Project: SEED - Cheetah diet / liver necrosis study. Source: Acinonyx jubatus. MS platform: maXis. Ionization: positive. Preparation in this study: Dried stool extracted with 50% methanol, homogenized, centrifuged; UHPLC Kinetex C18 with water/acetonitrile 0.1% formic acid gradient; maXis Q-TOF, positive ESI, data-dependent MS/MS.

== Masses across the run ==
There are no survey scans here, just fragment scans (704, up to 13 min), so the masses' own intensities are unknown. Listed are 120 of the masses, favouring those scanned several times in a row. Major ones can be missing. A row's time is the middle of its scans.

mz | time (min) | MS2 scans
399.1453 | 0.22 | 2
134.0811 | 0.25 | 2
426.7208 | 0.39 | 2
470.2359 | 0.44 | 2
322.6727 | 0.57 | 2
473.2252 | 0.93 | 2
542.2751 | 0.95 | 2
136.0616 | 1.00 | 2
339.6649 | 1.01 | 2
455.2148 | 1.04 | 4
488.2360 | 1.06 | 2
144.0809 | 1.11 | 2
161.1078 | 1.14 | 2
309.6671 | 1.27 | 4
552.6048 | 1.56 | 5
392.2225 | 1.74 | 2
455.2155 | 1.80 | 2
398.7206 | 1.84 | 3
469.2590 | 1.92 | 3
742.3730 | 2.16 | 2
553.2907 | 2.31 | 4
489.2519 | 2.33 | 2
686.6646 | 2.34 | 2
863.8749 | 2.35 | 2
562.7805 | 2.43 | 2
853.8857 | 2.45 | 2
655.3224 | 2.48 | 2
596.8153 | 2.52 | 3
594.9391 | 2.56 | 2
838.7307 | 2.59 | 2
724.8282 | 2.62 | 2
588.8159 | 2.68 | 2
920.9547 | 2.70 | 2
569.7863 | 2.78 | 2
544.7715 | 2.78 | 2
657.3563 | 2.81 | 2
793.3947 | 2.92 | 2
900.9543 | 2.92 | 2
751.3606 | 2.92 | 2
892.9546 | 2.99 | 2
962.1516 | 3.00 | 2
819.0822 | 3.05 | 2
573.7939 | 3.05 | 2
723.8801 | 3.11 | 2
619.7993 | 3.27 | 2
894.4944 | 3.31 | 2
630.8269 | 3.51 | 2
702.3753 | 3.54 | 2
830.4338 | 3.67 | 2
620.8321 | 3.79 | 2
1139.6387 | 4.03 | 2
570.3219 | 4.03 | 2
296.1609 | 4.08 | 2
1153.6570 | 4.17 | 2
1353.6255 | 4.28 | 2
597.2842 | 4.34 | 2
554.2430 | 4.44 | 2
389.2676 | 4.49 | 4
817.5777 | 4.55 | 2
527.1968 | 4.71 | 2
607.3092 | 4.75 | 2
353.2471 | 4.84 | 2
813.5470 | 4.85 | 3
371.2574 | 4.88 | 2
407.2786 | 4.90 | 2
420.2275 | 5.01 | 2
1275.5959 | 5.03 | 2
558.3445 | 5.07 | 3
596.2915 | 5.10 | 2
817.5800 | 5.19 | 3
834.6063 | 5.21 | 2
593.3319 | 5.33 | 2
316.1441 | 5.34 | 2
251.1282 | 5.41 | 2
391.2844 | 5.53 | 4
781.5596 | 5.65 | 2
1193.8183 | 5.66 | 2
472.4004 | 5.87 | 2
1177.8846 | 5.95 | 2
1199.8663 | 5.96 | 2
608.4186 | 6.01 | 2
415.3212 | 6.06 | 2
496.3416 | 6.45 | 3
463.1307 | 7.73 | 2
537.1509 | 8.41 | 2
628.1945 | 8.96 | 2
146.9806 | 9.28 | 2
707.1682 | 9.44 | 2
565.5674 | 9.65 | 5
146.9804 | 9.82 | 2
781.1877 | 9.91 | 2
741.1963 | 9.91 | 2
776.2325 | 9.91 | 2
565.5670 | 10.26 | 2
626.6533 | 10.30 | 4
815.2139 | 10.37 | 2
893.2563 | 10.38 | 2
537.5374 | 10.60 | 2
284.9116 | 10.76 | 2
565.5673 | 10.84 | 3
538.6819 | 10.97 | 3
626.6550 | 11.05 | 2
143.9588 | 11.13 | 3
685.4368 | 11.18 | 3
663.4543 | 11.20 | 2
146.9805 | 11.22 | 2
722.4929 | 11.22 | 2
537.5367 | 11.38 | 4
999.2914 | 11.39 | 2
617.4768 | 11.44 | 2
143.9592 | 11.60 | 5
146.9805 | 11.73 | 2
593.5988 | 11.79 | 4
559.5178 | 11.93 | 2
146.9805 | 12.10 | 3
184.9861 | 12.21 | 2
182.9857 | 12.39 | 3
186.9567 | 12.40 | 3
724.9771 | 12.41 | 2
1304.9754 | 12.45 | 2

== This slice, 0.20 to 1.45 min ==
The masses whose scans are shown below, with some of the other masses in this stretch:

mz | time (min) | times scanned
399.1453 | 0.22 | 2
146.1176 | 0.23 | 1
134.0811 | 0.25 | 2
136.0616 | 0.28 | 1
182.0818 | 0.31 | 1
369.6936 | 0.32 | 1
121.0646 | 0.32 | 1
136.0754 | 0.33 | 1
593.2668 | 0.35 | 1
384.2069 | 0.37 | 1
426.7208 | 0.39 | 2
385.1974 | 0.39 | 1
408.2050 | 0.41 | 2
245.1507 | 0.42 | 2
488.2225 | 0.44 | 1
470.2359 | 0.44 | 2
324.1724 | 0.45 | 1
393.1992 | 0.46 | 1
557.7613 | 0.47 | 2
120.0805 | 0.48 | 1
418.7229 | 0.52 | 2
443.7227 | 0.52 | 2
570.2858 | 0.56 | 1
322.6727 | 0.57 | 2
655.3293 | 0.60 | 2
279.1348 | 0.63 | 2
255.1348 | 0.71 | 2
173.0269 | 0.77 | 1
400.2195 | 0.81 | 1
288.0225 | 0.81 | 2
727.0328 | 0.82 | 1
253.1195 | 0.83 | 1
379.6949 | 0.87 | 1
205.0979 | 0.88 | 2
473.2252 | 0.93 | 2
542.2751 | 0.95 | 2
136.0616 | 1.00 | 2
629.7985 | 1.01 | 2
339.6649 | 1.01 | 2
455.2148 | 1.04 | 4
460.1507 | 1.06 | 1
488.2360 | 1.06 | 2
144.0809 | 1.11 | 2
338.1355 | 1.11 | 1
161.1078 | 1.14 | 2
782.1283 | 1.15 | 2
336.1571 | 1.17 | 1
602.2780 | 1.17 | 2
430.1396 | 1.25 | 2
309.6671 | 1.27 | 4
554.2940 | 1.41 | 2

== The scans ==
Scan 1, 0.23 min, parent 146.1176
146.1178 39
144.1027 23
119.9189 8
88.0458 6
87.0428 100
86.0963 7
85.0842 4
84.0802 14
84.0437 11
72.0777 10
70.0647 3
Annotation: Tentatively Acetylcholine, CC(=O)OCC[N+](C)(C)C (C7H16NO2, [M]+). Confidence 0.56.
Fragment ions:
146.1178 = C7H16NO2+ (precursor)
87.0428 = C4H7O2+ (loss of C3H9N)
86.0963 = C5H12N+ (loss of C2H4O2)
84.0802 = C5H10N+ (loss of C2H6O2)
84.0437 = C4H6NO+
Possible structures for C7H16NO2 [M]+ (probability):
Acetylcholine, CC(=O)OCC[N+](C)(C)C 0.56
Deoxycarnitine, C[N+](C)(C)CCCC(=O)O 0.09
something else 0.35

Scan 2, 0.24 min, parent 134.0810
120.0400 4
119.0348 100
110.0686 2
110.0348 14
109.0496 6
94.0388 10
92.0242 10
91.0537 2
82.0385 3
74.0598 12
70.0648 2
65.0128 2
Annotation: Neutral losses: C2H4O2 to 74.0598. By mass alone: 74.0598 C3H8NO+. Formula: undetermined. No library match.

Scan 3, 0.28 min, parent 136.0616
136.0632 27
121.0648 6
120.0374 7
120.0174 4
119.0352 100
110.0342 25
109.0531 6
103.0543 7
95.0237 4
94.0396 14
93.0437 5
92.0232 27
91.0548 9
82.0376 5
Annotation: Best ion formula, uncertain: C4H10NO4+. A better scan would help confirm this. Confidence 0.84.
Fragment ions:
119.0352 = C4H7O4+ (loss of NH3)

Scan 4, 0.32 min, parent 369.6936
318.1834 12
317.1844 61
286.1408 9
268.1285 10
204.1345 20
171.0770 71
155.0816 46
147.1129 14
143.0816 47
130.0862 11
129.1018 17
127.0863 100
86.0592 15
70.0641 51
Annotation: By mass alone: 86.0592 C4H8NO+, 70.0641 C4H8N+. Formula: undetermined. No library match.

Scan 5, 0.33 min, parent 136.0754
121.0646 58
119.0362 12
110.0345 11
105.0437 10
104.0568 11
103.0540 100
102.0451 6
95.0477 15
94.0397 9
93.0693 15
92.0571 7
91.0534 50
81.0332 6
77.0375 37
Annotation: Ion formula C8H10NO+; adduct and structure open.

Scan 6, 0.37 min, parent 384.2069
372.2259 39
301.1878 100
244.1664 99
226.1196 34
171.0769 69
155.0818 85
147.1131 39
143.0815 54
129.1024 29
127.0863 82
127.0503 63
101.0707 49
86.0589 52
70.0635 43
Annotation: By mass alone: 101.0707 C4H9N2O+, 86.0589 C4H8NO+, 70.0635 C4H8N+. Ranked ion formulas (unconfirmed): C22H27FN3O2+, score 0.20. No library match.

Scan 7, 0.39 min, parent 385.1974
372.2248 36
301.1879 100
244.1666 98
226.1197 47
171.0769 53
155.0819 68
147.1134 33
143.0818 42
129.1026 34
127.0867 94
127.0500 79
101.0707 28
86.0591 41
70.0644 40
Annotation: By mass alone: 101.0707 C4H9N2O+, 86.0591 C4H8NO+, 70.0644 C4H8N+. Ranked ion formulas (unconfirmed): C18H29N2O7+, score 0.10. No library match.

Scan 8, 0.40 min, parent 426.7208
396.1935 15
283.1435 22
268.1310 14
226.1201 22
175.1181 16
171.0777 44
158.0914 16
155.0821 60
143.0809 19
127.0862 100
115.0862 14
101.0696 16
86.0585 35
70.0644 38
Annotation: By mass alone: 115.0862 C5H11N2O+, 101.0696 C4H9N2O+, 86.0585 C4H8NO+, 70.0644 C4H8N+. Formula: undetermined. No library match.

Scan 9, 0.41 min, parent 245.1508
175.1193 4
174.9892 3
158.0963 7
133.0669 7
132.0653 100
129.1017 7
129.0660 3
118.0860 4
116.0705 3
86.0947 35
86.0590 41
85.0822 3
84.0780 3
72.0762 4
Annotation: C11H21N2O4+; most likely C11H20N2O4 as [M+H]+. No structure assigned. Confidence 0.86.
Fragment ions:
132.0653 = C5H10NO3+
129.1017 = C6H13N2O+
86.0947 = C5H12N+
86.0590 = C4H8NO+
Possible structures for C11H20N2O4 [M+H]+ (probability):
CC(C)CC(N)C(=O)N1CC(O)CC1C(=O)O 0.14
isoleucyl-hydroxyproline, CCC(C)C(N)C(=O)N1CC(O)CC1C(=O)O 0.10
something else 0.76

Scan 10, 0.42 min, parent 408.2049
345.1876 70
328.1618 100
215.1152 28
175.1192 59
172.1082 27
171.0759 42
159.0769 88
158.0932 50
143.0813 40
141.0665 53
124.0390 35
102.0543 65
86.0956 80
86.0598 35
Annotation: By mass alone: 102.0543 C4H8NO2+, 86.0956 C5H12N+, 86.0598 C4H8NO+. Formula: undetermined. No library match.

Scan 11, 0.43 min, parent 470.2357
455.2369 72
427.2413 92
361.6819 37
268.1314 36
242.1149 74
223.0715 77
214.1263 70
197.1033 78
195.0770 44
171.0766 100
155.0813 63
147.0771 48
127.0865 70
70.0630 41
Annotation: By mass alone: 70.0630 C4H8N+. Formula: undetermined. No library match.

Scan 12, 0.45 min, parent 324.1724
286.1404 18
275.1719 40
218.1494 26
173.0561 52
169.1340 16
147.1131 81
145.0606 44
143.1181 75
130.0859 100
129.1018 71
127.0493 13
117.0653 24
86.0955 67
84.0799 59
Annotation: By mass alone: 86.0955 C5H12N+, 84.0799 C5H10N+. Formula: undetermined. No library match.

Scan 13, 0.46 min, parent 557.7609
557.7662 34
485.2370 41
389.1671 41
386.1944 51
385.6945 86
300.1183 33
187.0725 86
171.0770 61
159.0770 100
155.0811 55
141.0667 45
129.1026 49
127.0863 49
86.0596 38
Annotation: By mass alone: 86.0596 C4H8NO+. Formula: undetermined. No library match.

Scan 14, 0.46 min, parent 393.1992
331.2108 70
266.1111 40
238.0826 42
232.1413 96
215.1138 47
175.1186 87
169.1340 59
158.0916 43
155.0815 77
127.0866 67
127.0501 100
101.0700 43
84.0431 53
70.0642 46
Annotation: By mass alone: 101.0700 C4H9N2O+, 70.0642 C4H8N+. Formula: undetermined. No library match.

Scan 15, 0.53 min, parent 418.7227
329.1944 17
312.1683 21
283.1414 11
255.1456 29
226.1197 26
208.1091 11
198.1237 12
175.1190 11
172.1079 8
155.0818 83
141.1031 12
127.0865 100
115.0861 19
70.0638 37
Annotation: By mass alone: 115.0861 C5H11N2O+, 70.0638 C4H8N+. Formula: undetermined. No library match.

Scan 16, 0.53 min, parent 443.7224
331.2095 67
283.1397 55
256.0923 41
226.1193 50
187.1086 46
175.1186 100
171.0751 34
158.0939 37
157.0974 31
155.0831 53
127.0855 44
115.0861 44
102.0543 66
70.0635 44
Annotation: By mass alone: 115.0861 C5H11N2O+, 102.0543 C4H8NO2+, 70.0635 C4H8N+. Formula: undetermined. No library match.

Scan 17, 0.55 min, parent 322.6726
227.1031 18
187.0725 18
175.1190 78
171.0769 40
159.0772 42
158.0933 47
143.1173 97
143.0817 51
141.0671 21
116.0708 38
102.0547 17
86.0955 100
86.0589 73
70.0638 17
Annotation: By mass alone: 116.0708 C5H10NO2+, 102.0547 C4H8NO2+, 86.0955 C5H12N+, 86.0589 C4H8NO+, 70.0638 C4H8N+. Formula: undetermined. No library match.

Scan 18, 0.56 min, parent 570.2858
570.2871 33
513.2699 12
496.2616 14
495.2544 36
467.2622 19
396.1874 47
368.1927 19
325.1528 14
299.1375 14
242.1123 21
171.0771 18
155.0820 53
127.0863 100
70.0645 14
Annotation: Neutral losses: C2H5NO2 to 495.2544. By mass alone: 70.0645 C4H8N+. Formula: undetermined. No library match.

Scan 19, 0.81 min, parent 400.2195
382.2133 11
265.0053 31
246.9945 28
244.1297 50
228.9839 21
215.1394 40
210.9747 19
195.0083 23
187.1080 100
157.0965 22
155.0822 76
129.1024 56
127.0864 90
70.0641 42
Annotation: C17H30N5O6+; most likely C17H29N5O6 as [M+H]+. No structure assigned. Confidence 0.82.
Fragment ions:
215.1394 = C10H19N2O3+
187.1080 = C8H15N2O3+
157.0965 = C7H13N2O2+
155.0822 = C7H11N2O2+
129.1024 = C6H13N2O+
127.0864 = C6H11N2O+
70.0641 = C4H8N+

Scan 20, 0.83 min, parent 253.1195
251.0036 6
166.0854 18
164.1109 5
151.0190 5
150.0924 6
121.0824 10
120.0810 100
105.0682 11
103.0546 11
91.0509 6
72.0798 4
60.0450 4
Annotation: [M+H]+ of C12H16N2O4; a weak lead is Ser-phe, NC(CO)C(=O)NC(Cc1ccccc1)C(=O)O or something close to it. Confidence 0.65.
Fragment ions:
166.0854 = C9H12NO2+ (loss of C3H5NO2)
150.0924 = C9H12NO+
120.0810 = C8H10N+
105.0682 = C8H9+
103.0546 = C8H7+
91.0509 = C2H7N2O2+
72.0798 = C4H10N+
60.0450 = C2H6NO+

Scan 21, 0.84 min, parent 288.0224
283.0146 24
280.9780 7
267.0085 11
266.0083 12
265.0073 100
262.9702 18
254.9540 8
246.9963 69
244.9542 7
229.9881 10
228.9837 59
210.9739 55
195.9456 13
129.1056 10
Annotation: Reads as metal adduct ion. Confidence 0.62.

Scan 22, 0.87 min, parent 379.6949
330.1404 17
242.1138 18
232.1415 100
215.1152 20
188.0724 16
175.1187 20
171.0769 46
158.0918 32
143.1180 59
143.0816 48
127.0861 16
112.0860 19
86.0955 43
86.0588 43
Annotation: By mass alone: 86.0955 C5H12N+, 86.0588 C4H8NO+. Formula: undetermined. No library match.

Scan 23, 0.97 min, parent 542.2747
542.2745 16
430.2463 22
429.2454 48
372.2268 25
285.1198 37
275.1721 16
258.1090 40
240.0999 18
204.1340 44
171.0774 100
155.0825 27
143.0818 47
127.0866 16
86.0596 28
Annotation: By mass alone: 86.0596 C4H8NO+. Formula: undetermined. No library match.

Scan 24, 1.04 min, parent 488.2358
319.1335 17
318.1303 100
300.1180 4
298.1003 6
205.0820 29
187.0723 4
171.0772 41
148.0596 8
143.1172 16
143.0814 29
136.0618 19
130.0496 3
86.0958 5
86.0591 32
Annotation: [M+H]+ of C20H33N5O9; a weak lead is CC(C)CC(NC(=O)CN)C(=O)N1CC(O)CC1C(=O)NCC(=O)NC(CCC(=O)O)C(=O)O or something close to it. Confidence 0.52.
Fragment ions:
300.1180 = C12H18N3O6+
205.0820 = C7H13N2O5+
187.0723 = C7H11N2O4+
171.0772 = C7H11N2O3+
143.1172 = C7H15N2O+
143.0814 = C6H11N2O2+
86.0958 = C5H12N+
86.0591 = C4H8NO+
Possible structures for C20H33N5O9 [M+H]+ (probability):
CC(C)CC(NC(=O)CN)C(=O)N1CC(O)CC1C(=O)NCC(=O)NC(CCC(=O)O)C(=O)O 0.31
CCC(C)C(NC(=O)CN)C(=O)N1CC(O)CC1C(=O)NCC(=O)NC(CCC(=O)O)C(=O)O (in silico) 0.04
something else 0.65

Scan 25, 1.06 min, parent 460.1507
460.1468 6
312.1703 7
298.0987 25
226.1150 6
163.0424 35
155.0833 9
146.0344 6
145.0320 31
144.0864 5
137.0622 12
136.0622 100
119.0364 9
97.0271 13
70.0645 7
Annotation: Neutral losses: C6H10O5 to 298.0987. By mass alone: 70.0645 C4H8N+. Ranked ion formulas (unconfirmed): C22H26N3O6S+, score 0.12. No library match.

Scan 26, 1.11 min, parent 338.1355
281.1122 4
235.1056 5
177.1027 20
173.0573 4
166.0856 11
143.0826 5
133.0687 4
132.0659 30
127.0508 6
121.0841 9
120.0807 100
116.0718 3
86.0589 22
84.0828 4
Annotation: [M+H]+ of C15H19N3O6; a weak lead is Gly-Asp-Phe, NCC(=O)NC(CC(=O)O)C(=O)NC(Cc1ccccc1)C(=O)O or something close to it. Confidence 0.52.
Fragment ions:
235.1056 = C12H15N2O3+
177.1027 = C10H13N2O+
166.0856 = C9H12NO2+
143.0826 = C6H11N2O2+
132.0659 = C5H10NO3+
127.0508 = C5H7N2O2+
120.0807 = C8H10N+
86.0589 = C4H8NO+
Possible structures for C15H19N3O6 [M+H]+ (probability):
Gly-Asp-Phe, NCC(=O)NC(CC(=O)O)C(=O)NC(Cc1ccccc1)C(=O)O 0.32
something else 0.68

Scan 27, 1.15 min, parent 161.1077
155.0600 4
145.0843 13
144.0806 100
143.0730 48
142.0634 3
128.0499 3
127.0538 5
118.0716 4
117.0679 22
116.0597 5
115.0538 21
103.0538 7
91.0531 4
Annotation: Likely Tryptamine, NCCc1c[nH]c2ccccc12 (C10H12N2, [M+H]+). Confidence 0.83.
Fragment ions:
144.0806 = C10H10N+ (loss of NH3)
117.0679 = C9H9+ (loss of CH4N2)
115.0538 = C9H7+ (loss of CH6N2)
103.0538 = C8H7+ (loss of C2H6N2)
91.0531 = C7H7+ (loss of C3H6N2)
Possible structures for C10H12N2 [M+H]+ (probability):
Tryptamine, NCCc1c[nH]c2ccccc12 0.83
something else 0.17

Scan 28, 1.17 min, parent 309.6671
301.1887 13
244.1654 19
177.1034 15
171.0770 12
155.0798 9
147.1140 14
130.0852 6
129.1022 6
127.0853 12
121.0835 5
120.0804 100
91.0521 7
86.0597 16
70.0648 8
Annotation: By mass alone: 86.0597 C4H8NO+, 70.0648 C4H8N+. Formula: undetermined. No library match.

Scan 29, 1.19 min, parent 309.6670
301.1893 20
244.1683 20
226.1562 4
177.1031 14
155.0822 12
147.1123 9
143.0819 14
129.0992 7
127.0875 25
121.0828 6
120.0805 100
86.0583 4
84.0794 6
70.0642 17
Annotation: By mass alone: 84.0794 C5H10N+, 70.0642 C4H8N+. Formula: undetermined. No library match.

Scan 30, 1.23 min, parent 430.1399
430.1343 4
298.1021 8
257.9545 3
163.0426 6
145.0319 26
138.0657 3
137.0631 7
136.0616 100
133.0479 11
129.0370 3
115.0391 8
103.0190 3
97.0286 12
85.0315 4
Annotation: C16H24N5O7S+; most likely C16H23N5O7S as [M+H]+. No structure assigned. Confidence 0.86. Likely class: 5'-deoxyribonucleosides.
Fragment ions:
430.1343 = C16H24N5O7S+ (precursor)
163.0426 = C6H11O3S+
145.0319 = C6H9O2S+
133.0479 = C5H9O4+
115.0391 = C5H7O3+
97.0286 = C5H5O2+
Possible structures for C16H23N5O7S [M+H]+ (probability):
CSCC1OC(n2cnc3c(NC4OC(CO)C(O)C4O)ncnc32)C(O)C1O (in silico) 0.20
something else 0.80

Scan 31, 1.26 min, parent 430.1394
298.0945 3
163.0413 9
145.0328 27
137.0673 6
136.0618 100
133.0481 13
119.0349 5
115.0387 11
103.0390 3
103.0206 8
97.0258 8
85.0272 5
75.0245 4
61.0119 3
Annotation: C16H24N5O7S+; most likely C16H23N5O7S as [M+H]+. No structure assigned. Confidence 0.87. Likely class: 5'-deoxyribonucleosides.
Fragment ions:
163.0413 = C6H11O3S+
145.0328 = C6H9O2S+
136.0618 = C5H6N5+
133.0481 = C5H9O4+
115.0387 = C5H7O3+
103.0206 = C4H7OS+
85.0272 = C4H5O2+
Possible structures for C16H23N5O7S [M+H]+ (probability):
CSCC1OC(n2cnc3c(NC4OC(CO)C(O)C4O)ncnc32)C(O)C1O (in silico) 0.20
something else 0.80

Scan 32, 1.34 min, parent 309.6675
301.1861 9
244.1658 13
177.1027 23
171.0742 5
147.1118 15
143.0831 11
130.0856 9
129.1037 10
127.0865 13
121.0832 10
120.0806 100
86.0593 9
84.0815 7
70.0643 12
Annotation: By mass alone: 86.0593 C4H8NO+, 84.0815 C5H10N+, 70.0643 C4H8N+. Formula: undetermined. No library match.

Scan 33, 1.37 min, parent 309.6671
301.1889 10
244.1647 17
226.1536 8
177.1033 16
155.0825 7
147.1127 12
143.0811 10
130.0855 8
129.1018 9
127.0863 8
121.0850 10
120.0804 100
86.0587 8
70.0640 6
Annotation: By mass alone: 86.0587 C4H8NO+, 70.0640 C4H8N+. Formula: undetermined. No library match.

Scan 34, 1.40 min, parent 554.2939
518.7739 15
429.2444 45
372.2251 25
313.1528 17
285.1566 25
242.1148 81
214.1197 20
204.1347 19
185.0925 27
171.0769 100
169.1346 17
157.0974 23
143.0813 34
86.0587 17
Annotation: By mass alone: 169.1346 C9H17N2O+, 86.0587 C4H8NO+. Formula: undetermined. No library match.

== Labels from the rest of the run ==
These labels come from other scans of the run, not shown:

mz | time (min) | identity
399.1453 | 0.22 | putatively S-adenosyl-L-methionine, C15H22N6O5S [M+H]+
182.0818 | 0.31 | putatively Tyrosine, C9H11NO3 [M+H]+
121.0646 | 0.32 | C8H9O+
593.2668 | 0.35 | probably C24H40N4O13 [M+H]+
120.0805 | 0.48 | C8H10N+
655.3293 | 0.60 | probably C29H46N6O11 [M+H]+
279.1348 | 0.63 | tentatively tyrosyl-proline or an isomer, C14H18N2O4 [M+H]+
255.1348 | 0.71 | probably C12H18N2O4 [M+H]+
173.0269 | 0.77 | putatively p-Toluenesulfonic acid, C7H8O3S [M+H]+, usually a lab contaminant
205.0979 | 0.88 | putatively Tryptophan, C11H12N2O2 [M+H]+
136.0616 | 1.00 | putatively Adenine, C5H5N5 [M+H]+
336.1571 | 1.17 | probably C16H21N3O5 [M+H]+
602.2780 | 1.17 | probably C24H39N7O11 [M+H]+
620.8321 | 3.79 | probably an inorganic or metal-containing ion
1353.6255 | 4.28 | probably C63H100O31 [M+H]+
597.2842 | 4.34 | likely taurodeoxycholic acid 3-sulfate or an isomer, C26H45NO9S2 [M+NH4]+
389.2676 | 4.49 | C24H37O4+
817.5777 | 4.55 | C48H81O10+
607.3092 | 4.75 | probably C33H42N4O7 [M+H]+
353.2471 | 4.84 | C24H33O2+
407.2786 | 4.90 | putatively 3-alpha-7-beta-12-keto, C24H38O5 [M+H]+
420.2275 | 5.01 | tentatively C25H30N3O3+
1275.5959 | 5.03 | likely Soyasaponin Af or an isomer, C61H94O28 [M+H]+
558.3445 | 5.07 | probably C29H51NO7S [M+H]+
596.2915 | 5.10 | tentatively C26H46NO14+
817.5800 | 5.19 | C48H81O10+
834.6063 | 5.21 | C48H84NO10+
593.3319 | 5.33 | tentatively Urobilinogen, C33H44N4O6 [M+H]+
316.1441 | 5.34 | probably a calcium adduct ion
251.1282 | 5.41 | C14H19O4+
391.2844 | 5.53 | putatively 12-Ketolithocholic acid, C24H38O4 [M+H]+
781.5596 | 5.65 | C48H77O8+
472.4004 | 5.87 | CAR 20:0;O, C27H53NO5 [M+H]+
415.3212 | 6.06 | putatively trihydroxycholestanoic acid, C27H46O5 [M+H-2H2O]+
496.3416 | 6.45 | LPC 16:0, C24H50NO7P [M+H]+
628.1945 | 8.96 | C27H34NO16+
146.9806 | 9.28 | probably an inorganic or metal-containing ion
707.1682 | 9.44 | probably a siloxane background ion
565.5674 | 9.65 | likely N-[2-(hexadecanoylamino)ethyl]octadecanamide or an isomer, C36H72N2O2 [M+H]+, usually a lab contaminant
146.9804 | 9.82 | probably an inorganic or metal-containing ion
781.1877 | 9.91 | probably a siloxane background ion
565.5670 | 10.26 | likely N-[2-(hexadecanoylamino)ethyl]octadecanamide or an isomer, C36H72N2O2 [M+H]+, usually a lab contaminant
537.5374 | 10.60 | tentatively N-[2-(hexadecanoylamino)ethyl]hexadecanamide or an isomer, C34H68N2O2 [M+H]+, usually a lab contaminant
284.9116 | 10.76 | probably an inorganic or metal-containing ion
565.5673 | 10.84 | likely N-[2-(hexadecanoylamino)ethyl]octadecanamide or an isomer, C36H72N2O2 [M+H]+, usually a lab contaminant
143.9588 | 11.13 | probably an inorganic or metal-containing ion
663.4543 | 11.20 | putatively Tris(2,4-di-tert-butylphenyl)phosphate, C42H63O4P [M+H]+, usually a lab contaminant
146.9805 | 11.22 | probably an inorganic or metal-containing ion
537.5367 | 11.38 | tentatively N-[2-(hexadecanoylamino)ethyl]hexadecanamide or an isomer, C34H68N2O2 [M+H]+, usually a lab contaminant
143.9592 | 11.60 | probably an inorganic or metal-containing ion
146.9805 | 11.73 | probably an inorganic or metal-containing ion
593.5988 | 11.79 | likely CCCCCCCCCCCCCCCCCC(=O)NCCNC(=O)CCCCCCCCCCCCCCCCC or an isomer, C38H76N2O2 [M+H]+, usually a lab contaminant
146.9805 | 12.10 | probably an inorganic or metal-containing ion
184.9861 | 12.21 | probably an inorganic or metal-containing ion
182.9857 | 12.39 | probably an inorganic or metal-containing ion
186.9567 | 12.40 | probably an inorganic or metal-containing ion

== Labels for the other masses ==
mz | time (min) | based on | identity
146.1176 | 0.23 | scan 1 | tentatively Acetylcholine, C7H16NO2 [M]+
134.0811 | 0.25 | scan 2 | not assigned
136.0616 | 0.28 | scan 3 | tentatively C4H10NO4+
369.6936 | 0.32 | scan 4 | not assigned
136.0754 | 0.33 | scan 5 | probably C8H10NO+
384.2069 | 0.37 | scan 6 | not assigned
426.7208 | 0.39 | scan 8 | not assigned
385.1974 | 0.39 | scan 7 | not assigned
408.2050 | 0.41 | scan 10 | not assigned
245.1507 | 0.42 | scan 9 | probably C11H20N2O4 [M+H]+
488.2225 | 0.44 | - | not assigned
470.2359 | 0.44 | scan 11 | not assigned
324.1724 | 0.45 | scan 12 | not assigned
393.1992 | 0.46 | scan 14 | not assigned
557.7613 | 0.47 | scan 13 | not assigned
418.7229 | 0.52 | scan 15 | not assigned
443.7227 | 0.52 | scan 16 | not assigned
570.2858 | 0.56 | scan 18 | not assigned
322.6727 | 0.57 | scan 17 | not assigned
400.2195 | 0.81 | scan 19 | probably C17H29N5O6 [M+H]+
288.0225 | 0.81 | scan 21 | probably a metal adduct ion
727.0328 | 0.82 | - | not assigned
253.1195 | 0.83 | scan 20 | tentatively Ser-phe or an isomer, C12H16N2O4 [M+H]+
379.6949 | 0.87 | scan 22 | not assigned
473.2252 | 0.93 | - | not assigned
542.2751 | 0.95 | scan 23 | not assigned
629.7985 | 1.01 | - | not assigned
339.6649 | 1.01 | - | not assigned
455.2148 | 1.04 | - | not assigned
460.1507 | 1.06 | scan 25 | not assigned
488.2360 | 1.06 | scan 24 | tentatively CC(C)CC(NC(=O)CN)C(=O)N1CC(O)CC1C(=O)NCC(=O)NC(CCC(=O)O)C(=O)O or an isomer, C20H33N5O9 [M+H]+
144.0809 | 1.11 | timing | probably [M+H-NH3]+ of the molecule that gives 161.1078 (likely Tryptamine)
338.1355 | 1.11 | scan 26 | tentatively Gly-Asp-Phe or an isomer, C15H19N3O6 [M+H]+
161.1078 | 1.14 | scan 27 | likely Tryptamine, C10H12N2 [M+H]+
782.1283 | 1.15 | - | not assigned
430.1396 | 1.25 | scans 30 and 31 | probably C16H23N5O7S [M+H]+
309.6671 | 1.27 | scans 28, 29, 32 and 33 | not assigned
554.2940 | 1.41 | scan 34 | not assigned
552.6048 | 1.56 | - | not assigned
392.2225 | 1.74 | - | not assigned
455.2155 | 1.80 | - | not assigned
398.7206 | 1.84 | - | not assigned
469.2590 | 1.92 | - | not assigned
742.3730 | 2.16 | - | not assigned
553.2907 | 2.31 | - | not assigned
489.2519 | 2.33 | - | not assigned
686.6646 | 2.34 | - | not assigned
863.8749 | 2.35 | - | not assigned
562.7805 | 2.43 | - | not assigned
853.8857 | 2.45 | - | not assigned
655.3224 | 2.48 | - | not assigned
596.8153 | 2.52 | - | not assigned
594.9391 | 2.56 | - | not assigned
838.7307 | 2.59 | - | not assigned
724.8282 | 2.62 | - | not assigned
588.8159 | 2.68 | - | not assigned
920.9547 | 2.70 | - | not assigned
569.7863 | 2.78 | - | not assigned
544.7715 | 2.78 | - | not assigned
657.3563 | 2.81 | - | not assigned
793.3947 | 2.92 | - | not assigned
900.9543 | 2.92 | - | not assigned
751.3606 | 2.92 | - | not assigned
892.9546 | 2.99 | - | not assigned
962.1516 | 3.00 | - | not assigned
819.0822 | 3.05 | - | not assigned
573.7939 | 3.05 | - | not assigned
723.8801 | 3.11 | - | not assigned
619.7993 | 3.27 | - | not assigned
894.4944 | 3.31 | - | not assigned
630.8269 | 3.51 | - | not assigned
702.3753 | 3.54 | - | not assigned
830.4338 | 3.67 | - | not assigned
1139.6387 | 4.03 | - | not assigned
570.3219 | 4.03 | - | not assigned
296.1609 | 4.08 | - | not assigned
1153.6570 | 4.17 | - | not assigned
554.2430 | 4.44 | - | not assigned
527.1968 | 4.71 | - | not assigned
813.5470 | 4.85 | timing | probably [2M+H]+ of the molecule that gives 407.2786 (putatively 3-alpha-7-beta-12-keto)
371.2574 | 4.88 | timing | probably [M+H-2H2O]+ of the molecule that gives 407.2786 (putatively 3-alpha-7-beta-12-keto)
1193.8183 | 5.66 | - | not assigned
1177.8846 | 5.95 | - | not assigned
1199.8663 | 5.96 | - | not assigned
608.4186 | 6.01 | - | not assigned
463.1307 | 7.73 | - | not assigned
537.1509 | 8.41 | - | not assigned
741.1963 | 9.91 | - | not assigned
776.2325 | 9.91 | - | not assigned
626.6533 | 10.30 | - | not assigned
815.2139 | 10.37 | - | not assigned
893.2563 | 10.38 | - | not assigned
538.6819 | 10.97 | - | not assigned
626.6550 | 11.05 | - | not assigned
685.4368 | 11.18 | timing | probably [M+Na]+ of the molecule that gives 663.4543 (putatively Tris(2,4-di-tert-butylphenyl)phosphate), usually a lab contaminant
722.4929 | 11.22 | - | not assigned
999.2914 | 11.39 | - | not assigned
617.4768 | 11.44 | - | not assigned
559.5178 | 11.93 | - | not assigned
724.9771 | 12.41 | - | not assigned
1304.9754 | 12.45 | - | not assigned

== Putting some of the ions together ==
- At 1.14 min, 2 masses probably come from one molecule, likely Tryptamine (C10H12N2): 161.1078 [M+H]+ and 144.0809 [M+H-NH3]+.
- At 4.90 min, 3 masses probably come from one molecule, putatively 3-alpha-7-beta-12-keto (C24H38O5): 407.2786 [M+H]+, 371.2574 [M+H-2H2O]+ and 813.5470 [2M+H]+.
- At 11.20 min, 2 masses probably come from one molecule, putatively Tris(2,4-di-tert-butylphenyl)phosphate (C42H63O4P), usually a lab contaminant: 663.4543 [M+H]+ and 685.4368 [M+Na]+.